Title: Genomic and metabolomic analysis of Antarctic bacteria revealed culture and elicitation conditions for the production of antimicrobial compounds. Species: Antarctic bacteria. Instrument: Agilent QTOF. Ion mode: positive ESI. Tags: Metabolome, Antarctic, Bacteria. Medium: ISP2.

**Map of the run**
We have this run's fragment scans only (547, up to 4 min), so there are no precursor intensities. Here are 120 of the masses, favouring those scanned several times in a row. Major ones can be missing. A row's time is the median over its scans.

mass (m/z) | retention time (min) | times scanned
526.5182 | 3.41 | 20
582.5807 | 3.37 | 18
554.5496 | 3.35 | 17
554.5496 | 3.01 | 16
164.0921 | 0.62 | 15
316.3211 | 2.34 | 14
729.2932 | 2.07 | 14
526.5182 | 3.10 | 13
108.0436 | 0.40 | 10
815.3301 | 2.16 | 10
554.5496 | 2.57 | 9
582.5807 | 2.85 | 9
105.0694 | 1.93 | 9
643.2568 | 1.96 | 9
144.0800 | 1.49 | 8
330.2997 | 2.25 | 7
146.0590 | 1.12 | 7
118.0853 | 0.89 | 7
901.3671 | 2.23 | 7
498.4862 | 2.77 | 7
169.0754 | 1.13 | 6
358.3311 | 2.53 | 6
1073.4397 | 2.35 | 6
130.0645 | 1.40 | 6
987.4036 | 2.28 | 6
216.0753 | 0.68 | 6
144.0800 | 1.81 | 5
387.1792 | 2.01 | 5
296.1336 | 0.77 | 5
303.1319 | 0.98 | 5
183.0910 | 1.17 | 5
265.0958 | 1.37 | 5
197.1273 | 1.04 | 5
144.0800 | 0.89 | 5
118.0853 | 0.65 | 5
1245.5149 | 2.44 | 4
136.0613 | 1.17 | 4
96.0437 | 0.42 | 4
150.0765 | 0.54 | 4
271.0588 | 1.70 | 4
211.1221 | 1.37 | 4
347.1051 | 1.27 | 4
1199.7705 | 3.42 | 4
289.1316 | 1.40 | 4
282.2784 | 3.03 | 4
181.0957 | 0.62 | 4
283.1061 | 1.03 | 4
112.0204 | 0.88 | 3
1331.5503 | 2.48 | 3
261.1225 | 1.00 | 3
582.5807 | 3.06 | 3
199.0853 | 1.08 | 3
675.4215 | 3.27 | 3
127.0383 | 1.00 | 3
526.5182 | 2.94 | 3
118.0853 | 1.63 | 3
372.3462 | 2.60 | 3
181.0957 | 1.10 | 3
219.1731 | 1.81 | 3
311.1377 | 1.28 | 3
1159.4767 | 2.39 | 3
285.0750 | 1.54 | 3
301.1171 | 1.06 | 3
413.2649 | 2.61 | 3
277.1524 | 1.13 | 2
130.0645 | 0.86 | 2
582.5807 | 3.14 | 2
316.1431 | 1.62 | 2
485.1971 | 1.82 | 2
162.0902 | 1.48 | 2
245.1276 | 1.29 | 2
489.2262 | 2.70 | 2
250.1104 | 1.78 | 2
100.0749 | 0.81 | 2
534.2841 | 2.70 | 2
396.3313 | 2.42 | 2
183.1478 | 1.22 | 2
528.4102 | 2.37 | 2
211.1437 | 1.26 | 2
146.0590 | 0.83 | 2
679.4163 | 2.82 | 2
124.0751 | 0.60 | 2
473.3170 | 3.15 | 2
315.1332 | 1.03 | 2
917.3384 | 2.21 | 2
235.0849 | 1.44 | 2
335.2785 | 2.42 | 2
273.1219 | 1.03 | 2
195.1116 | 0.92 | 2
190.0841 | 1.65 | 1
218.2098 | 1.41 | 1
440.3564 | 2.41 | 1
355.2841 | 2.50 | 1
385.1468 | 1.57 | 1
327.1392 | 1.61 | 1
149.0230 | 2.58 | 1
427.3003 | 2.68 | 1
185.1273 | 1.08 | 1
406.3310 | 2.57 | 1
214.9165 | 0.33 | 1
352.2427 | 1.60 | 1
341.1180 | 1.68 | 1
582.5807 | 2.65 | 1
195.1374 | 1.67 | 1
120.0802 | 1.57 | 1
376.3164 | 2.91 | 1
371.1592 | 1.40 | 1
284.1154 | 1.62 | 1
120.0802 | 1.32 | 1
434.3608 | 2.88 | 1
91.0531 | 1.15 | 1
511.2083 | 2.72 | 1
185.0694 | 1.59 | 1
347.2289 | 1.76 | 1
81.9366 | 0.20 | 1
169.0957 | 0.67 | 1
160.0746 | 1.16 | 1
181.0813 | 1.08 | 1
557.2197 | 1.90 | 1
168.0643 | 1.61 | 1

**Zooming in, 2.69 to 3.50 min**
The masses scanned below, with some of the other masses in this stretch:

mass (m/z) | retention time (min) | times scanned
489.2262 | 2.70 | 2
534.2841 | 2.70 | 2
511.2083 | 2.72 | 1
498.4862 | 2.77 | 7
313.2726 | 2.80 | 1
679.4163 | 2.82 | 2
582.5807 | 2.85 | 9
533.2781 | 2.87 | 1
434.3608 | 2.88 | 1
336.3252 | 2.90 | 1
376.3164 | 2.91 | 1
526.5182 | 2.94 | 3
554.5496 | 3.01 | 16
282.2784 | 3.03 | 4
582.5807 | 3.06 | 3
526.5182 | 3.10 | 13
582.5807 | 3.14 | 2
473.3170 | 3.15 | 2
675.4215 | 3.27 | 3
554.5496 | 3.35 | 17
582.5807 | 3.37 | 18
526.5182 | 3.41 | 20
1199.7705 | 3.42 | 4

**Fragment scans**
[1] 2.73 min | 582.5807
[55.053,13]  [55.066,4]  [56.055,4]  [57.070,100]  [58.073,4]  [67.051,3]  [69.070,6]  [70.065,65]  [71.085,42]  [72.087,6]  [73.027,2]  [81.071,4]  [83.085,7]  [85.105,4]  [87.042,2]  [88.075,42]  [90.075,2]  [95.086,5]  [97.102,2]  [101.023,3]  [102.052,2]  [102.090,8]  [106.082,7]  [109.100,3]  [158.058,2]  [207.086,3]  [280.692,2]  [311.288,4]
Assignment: Ranked ion formulas (unconfirmed): C37H76NO3+ 0.80. Top candidate: [M+H]+ of C37H75NO3. Assuming C37H76NO3+: fragments: 102.090 C5H12NO+, 95.086 C7H11+, 88.075 C4H10NO+, 83.085 C6H11+, 81.071 C6H9+, 71.085 C5H11+, 70.065 C4H8N+, 69.070 C5H9+, 57.070 C4H9+, 55.053 C4H7+.

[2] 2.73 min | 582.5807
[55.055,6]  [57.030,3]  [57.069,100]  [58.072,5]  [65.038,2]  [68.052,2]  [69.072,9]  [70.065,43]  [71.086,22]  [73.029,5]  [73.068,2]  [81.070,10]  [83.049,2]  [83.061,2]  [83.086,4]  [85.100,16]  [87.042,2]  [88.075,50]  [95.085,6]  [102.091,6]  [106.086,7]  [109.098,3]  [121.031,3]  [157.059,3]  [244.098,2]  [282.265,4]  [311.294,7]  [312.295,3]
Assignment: Ranked ion formulas (unconfirmed): C37H76NO3+ 0.71. Top candidate: [M+H]+ of C37H75NO3. Assuming C37H76NO3+: assigned product ions: 311.294 C20H39O2+, 106.086 C4H12NO2+, 102.091 C5H12NO+, 95.085 C7H11+, 88.075 C4H10NO+, 85.100 C6H13+, 81.070 C6H9+, 73.029 C3H5O2+, 71.086 C5H11+, 70.065 C4H8N+, 57.069 C4H9+, 55.055 C4H7+.

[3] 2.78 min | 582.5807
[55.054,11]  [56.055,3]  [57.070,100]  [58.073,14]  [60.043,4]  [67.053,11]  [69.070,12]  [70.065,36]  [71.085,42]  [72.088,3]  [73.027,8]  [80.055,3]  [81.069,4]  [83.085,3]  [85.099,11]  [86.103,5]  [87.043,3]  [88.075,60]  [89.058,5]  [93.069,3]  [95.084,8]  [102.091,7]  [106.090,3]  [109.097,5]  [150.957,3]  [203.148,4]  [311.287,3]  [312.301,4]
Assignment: Ranked ion formulas (unconfirmed): C37H76NO3+ 0.77. Top candidate: [M+H]+ of C37H75NO3. Assuming C37H76NO3+: fragments: 102.091 C5H12NO+, 95.084 C7H11+, 88.075 C4H10NO+, 81.069 C6H9+, 73.027 C3H5O2+, 71.085 C5H11+, 70.065 C4H8N+, 69.070 C5H9+, 67.053 C5H7+, 57.070 C4H9+, 55.054 C4H7+.

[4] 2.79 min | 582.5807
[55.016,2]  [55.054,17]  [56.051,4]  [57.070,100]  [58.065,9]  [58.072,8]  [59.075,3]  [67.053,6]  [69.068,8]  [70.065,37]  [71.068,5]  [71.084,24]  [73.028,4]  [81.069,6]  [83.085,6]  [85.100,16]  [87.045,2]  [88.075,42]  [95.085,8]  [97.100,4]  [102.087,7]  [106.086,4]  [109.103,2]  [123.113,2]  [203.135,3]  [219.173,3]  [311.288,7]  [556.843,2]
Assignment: Ranked ion formulas (unconfirmed): C37H76NO3+ 0.76. Top candidate: [M+H]+ of C37H75NO3. Assuming C37H76NO3+: assigned ions: 97.100 C7H13+, 95.085 C7H11+, 88.075 C4H10NO+, 85.100 C6H13+, 83.085 C6H11+, 81.069 C6H9+, 71.084 C5H11+, 70.065 C4H8N+, 69.068 C5H9+, 67.053 C5H7+, 58.065 C3H8N+, 57.070 C4H9+, 55.054 C4H7+.

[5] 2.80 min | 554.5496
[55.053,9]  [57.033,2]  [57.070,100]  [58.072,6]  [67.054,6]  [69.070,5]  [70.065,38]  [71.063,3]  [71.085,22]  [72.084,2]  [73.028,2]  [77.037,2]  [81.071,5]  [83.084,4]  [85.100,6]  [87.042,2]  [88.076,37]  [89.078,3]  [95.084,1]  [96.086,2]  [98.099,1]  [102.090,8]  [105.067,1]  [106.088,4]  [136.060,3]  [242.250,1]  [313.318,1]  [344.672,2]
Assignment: Best ion formula, uncertain: C35H72NO3+.
Annotated peaks: 55.053 = C4H7+; 57.070 = C4H9+; 67.054 = C5H7+; 69.070 = C5H9+; 71.085 = C5H11+; 81.071 = C6H9+; 83.084 = C6H11+; 85.100 = C6H13+

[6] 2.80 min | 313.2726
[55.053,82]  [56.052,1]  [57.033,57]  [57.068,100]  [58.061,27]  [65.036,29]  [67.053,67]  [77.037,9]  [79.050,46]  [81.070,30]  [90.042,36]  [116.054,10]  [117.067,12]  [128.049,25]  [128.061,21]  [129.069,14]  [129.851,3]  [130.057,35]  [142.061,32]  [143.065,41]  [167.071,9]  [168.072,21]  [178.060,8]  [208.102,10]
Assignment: Best ion formula, uncertain: C19H37O3+.

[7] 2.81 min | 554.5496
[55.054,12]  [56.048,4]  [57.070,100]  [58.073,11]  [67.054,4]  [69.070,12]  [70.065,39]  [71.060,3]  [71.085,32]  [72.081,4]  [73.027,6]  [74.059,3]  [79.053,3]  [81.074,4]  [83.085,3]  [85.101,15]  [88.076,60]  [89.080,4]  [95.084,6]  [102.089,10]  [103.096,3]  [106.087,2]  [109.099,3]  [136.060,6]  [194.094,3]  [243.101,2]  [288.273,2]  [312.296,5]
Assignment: Best ion formula, uncertain: C35H72NO3+.
Annotated peaks: 55.054 = C4H7+; 57.070 = C4H9+; 67.054 = C5H7+; 69.070 = C5H9+; 71.085 = C5H11+; 73.027 = C3H5O2+; 85.101 = C6H13+; 95.084 = C7H11+

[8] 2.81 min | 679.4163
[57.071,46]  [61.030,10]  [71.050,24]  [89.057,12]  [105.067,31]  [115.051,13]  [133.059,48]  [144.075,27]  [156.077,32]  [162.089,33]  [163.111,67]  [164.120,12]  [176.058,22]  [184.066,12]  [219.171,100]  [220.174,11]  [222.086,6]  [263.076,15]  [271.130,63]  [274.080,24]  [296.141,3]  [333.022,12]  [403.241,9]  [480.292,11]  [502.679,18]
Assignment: Best ion formula, uncertain: C39H60NaO8+.
Candidates for C39H60O8 [M+Na]+, with the chance of each: 0.38 CC(C)(C)c1cc(CCC(=O)OCC(CO)(CO)COC(=O)CCc2cc(C(C)(C)C)c(O)c(C(C)(C)C)c2)cc(C(C)(C)C)c1O; 0.62 something else
Annotated peaks: 57.071 = C4H9+; 71.050 = C4H7O+; 163.111 = C11H15O+; 219.171 = C13H24NaO+; 263.076 = C10H15O8+; 403.241 = C22H36NaO5+

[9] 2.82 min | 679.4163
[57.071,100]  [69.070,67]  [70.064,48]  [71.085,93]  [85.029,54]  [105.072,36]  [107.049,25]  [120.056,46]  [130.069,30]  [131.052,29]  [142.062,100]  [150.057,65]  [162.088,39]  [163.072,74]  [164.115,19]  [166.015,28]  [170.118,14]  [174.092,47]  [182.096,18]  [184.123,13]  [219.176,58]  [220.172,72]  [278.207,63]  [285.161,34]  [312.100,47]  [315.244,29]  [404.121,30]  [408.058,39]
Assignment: By mass alone: 85.029 C4H5O2+, 71.085 C5H11+, 70.064 C4H8N+, 69.070 C5H9+, 57.071 C4H9+.

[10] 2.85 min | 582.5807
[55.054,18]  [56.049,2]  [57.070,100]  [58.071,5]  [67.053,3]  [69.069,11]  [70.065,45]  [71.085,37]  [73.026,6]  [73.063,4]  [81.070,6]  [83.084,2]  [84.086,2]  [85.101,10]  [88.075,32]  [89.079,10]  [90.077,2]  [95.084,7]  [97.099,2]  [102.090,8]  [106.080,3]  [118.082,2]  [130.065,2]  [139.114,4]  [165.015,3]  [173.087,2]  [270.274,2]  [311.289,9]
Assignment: Ranked ion formulas (unconfirmed): C37H76NO3+ 0.79. Top candidate: [M+H]+ of C37H75NO3. Assuming C37H76NO3+: assigned product ions: 102.090 C5H12NO+, 95.084 C7H11+, 88.075 C4H10NO+, 85.101 C6H13+, 81.070 C6H9+, 71.085 C5H11+, 70.065 C4H8N+, 69.069 C5H9+, 57.070 C4H9+, 55.054 C4H7+.

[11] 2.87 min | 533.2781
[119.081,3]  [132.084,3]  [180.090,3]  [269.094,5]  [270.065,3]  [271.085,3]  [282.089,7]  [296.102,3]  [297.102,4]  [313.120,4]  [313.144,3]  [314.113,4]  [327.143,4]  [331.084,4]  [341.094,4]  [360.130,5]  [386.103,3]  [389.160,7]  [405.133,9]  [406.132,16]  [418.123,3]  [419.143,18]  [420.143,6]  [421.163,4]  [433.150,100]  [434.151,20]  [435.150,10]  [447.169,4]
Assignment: Tentatively 2-Anilino-3-methyl-6-(dibutylamino)fluoran, CCCCN(CCCC)c1ccc2c(c1)Oc1cc(C)c(Nc3ccccc3)cc1C21OC(=O)c2ccccc21 (C35H36N2O3, [M+H]+). Likely class: Benzopyrans.
Candidates for C35H36N2O3 [M+H]+, with the chance of each: 0.58 2-Anilino-3-methyl-6-(dibutylamino)fluoran, CCCCN(CCCC)c1ccc2c(c1)Oc1cc(C)c(Nc3ccccc3)cc1C21OC(=O)c2ccccc21; 0.42 something else
Annotated peaks: 269.094 = C20H13O+; 282.089 = C20H12NO+; 297.102 = C20H13N2O+; 389.160 = C27H21N2O+; 433.150 = C28H21N2O3+

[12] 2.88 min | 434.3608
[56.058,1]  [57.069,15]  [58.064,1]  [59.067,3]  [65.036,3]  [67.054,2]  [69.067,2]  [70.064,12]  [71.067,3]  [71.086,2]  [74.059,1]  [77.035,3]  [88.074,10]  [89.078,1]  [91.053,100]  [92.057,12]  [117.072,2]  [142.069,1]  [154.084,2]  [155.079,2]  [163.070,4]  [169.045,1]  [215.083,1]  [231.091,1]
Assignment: Ranked ion formulas (unconfirmed): C27H48NO3+ 0.79. Top candidate: [M+H]+ of C27H47NO3. Assuming C27H48NO3+: fragment formulas: 91.053 C7H7+, 88.074 C4H10NO+, 70.064 C4H8N+, 57.069 C4H9+.

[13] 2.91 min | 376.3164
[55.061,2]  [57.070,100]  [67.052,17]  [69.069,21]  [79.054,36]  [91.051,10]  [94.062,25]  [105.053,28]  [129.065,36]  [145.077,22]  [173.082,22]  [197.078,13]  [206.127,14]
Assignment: By mass alone: 105.053 C4H9O3+, 69.069 C5H9+, 57.070 C4H9+. Ranked ion formulas (unconfirmed): C19H42N3O4+ 0.27.

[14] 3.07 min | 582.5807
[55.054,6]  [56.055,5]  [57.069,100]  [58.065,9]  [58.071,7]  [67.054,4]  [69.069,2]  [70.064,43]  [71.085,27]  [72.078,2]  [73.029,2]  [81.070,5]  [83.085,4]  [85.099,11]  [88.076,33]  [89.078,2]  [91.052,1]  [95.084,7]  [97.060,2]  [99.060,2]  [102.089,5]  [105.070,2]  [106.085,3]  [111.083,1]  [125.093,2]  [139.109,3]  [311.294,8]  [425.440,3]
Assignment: Ranked ion formulas (unconfirmed): C37H76NO3+ 0.74. Top candidate: [M+H]+ of C37H75NO3. Assuming C37H76NO3+: fragment formulas: 311.294 C20H39O2+, 95.084 C7H11+, 88.076 C4H10NO+, 85.099 C6H13+, 83.085 C6H11+, 81.070 C6H9+, 71.085 C5H11+, 70.064 C4H8N+, 58.065 C3H8N+, 57.069 C4H9+, 55.054 C4H7+.

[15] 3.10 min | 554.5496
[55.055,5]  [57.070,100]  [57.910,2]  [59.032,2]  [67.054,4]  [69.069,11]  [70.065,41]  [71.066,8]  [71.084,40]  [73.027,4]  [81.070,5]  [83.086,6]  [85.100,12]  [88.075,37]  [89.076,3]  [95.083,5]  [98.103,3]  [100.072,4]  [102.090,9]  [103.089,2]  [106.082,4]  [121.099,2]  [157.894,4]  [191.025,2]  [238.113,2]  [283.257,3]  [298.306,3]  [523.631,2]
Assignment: Best ion formula, uncertain: C35H72NO3+.
Annotated peaks: 55.055 = C4H7+; 57.070 = C4H9+; 69.069 = C5H9+; 71.084 = C5H11+; 73.027 = C3H5O2+; 81.070 = C6H9+; 83.086 = C6H11+; 85.100 = C6H13+

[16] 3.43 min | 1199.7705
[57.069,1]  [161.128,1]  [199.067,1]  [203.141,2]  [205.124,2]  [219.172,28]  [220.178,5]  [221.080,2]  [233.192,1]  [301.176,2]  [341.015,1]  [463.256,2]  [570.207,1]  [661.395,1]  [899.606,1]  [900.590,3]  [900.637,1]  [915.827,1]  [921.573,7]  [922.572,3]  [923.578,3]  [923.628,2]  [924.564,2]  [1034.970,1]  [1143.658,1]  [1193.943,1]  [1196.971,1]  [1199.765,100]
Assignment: Likely Antioxidant 1010, CC(C)(C)c1cc(CCC(=O)OCC(COC(=O)CCc2cc(C(C)(C)C)c(O)c(C(C)(C)C)c2)(COC(=O)CCc2cc(C(C)(C)C)c(O)c(C(C)(C)C)c2)COC(=O)CCc2cc(C(C)(C)C)c(O)c(C(C)(C)C)c2)cc(C(C)(C)C)c1O (C73H108O12, [M+Na]+).
Candidates for C73H108O12 [M+Na]+, with the chance of each: 0.87 Antioxidant 1010, CC(C)(C)c1cc(CCC(=O)OCC(COC(=O)CCc2cc(C(C)(C)C)c(O)c(C(C)(C)C)c2)(COC(=O)CCc2cc(C(C)(C)C)c(O)c(C(C)(C)C)c2)COC(=O)CCc2cc(C(C)(C)C)c(O)c(C(C)(C)C)c2)cc(C(C)(C)C)c1O; 0.13 something else
Annotated peaks: 57.069 = C4H9+ (piece *C(C)(C)C); 1199.765 = precursor

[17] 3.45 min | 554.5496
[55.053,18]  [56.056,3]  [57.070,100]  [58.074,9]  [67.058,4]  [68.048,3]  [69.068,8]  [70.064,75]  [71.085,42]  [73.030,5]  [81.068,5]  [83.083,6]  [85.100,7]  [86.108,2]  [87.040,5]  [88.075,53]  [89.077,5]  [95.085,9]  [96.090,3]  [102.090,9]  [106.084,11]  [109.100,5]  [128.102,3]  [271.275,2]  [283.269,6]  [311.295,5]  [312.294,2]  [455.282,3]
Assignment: Best ion formula, uncertain: C35H72NO3+.
Annotated peaks: 55.053 = C4H7+; 57.070 = C4H9+; 69.068 = C5H9+; 71.085 = C5H11+; 81.068 = C6H9+; 85.100 = C6H13+; 95.085 = C7H11+; 109.100 = C8H13+; 311.295 = C20H39O2+

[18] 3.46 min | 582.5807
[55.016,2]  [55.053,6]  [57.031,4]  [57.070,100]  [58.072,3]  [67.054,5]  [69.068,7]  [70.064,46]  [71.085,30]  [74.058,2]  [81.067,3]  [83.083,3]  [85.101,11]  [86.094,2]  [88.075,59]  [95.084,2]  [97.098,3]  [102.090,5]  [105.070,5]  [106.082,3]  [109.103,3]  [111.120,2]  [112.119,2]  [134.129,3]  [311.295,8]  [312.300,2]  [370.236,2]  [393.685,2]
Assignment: Ranked ion formulas (unconfirmed): C37H76NO3+ 0.81. Top candidate: [M+H]+ of C37H75NO3. Assuming C37H76NO3+: fragments: 311.295 C20H39O2+, 105.070 C8H9+, 102.090 C5H12NO+, 88.075 C4H10NO+, 85.101 C6H13+, 71.085 C5H11+, 70.064 C4H8N+, 67.054 C5H7+, 57.070 C4H9+, 55.053 C4H7+.

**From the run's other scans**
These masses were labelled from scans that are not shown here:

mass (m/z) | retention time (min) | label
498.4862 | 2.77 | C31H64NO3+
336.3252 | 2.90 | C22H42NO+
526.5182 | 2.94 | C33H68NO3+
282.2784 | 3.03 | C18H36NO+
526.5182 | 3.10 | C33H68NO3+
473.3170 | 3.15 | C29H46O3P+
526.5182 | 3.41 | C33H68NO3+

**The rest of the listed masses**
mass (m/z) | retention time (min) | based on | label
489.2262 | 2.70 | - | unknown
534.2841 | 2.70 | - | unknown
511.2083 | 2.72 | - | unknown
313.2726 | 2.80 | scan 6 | tentatively C19H37O3+
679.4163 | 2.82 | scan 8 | tentatively C39H60NaO8+
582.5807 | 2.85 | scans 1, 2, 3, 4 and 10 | unknown
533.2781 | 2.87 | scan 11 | tentatively 2-Anilino-3-methyl-6-(dibutylamino)fluoran, C35H36N2O3 [M+H]+, usually a lab contaminant
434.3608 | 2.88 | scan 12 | unknown
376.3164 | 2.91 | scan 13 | unknown
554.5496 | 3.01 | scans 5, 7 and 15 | tentatively C35H72NO3+
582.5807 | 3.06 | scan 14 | unknown
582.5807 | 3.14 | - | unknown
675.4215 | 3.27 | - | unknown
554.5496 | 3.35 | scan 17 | tentatively C35H72NO3+
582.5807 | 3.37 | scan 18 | unknown
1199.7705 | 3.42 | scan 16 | likely Antioxidant 1010, C73H108O12 [M+Na]+, usually a lab contaminant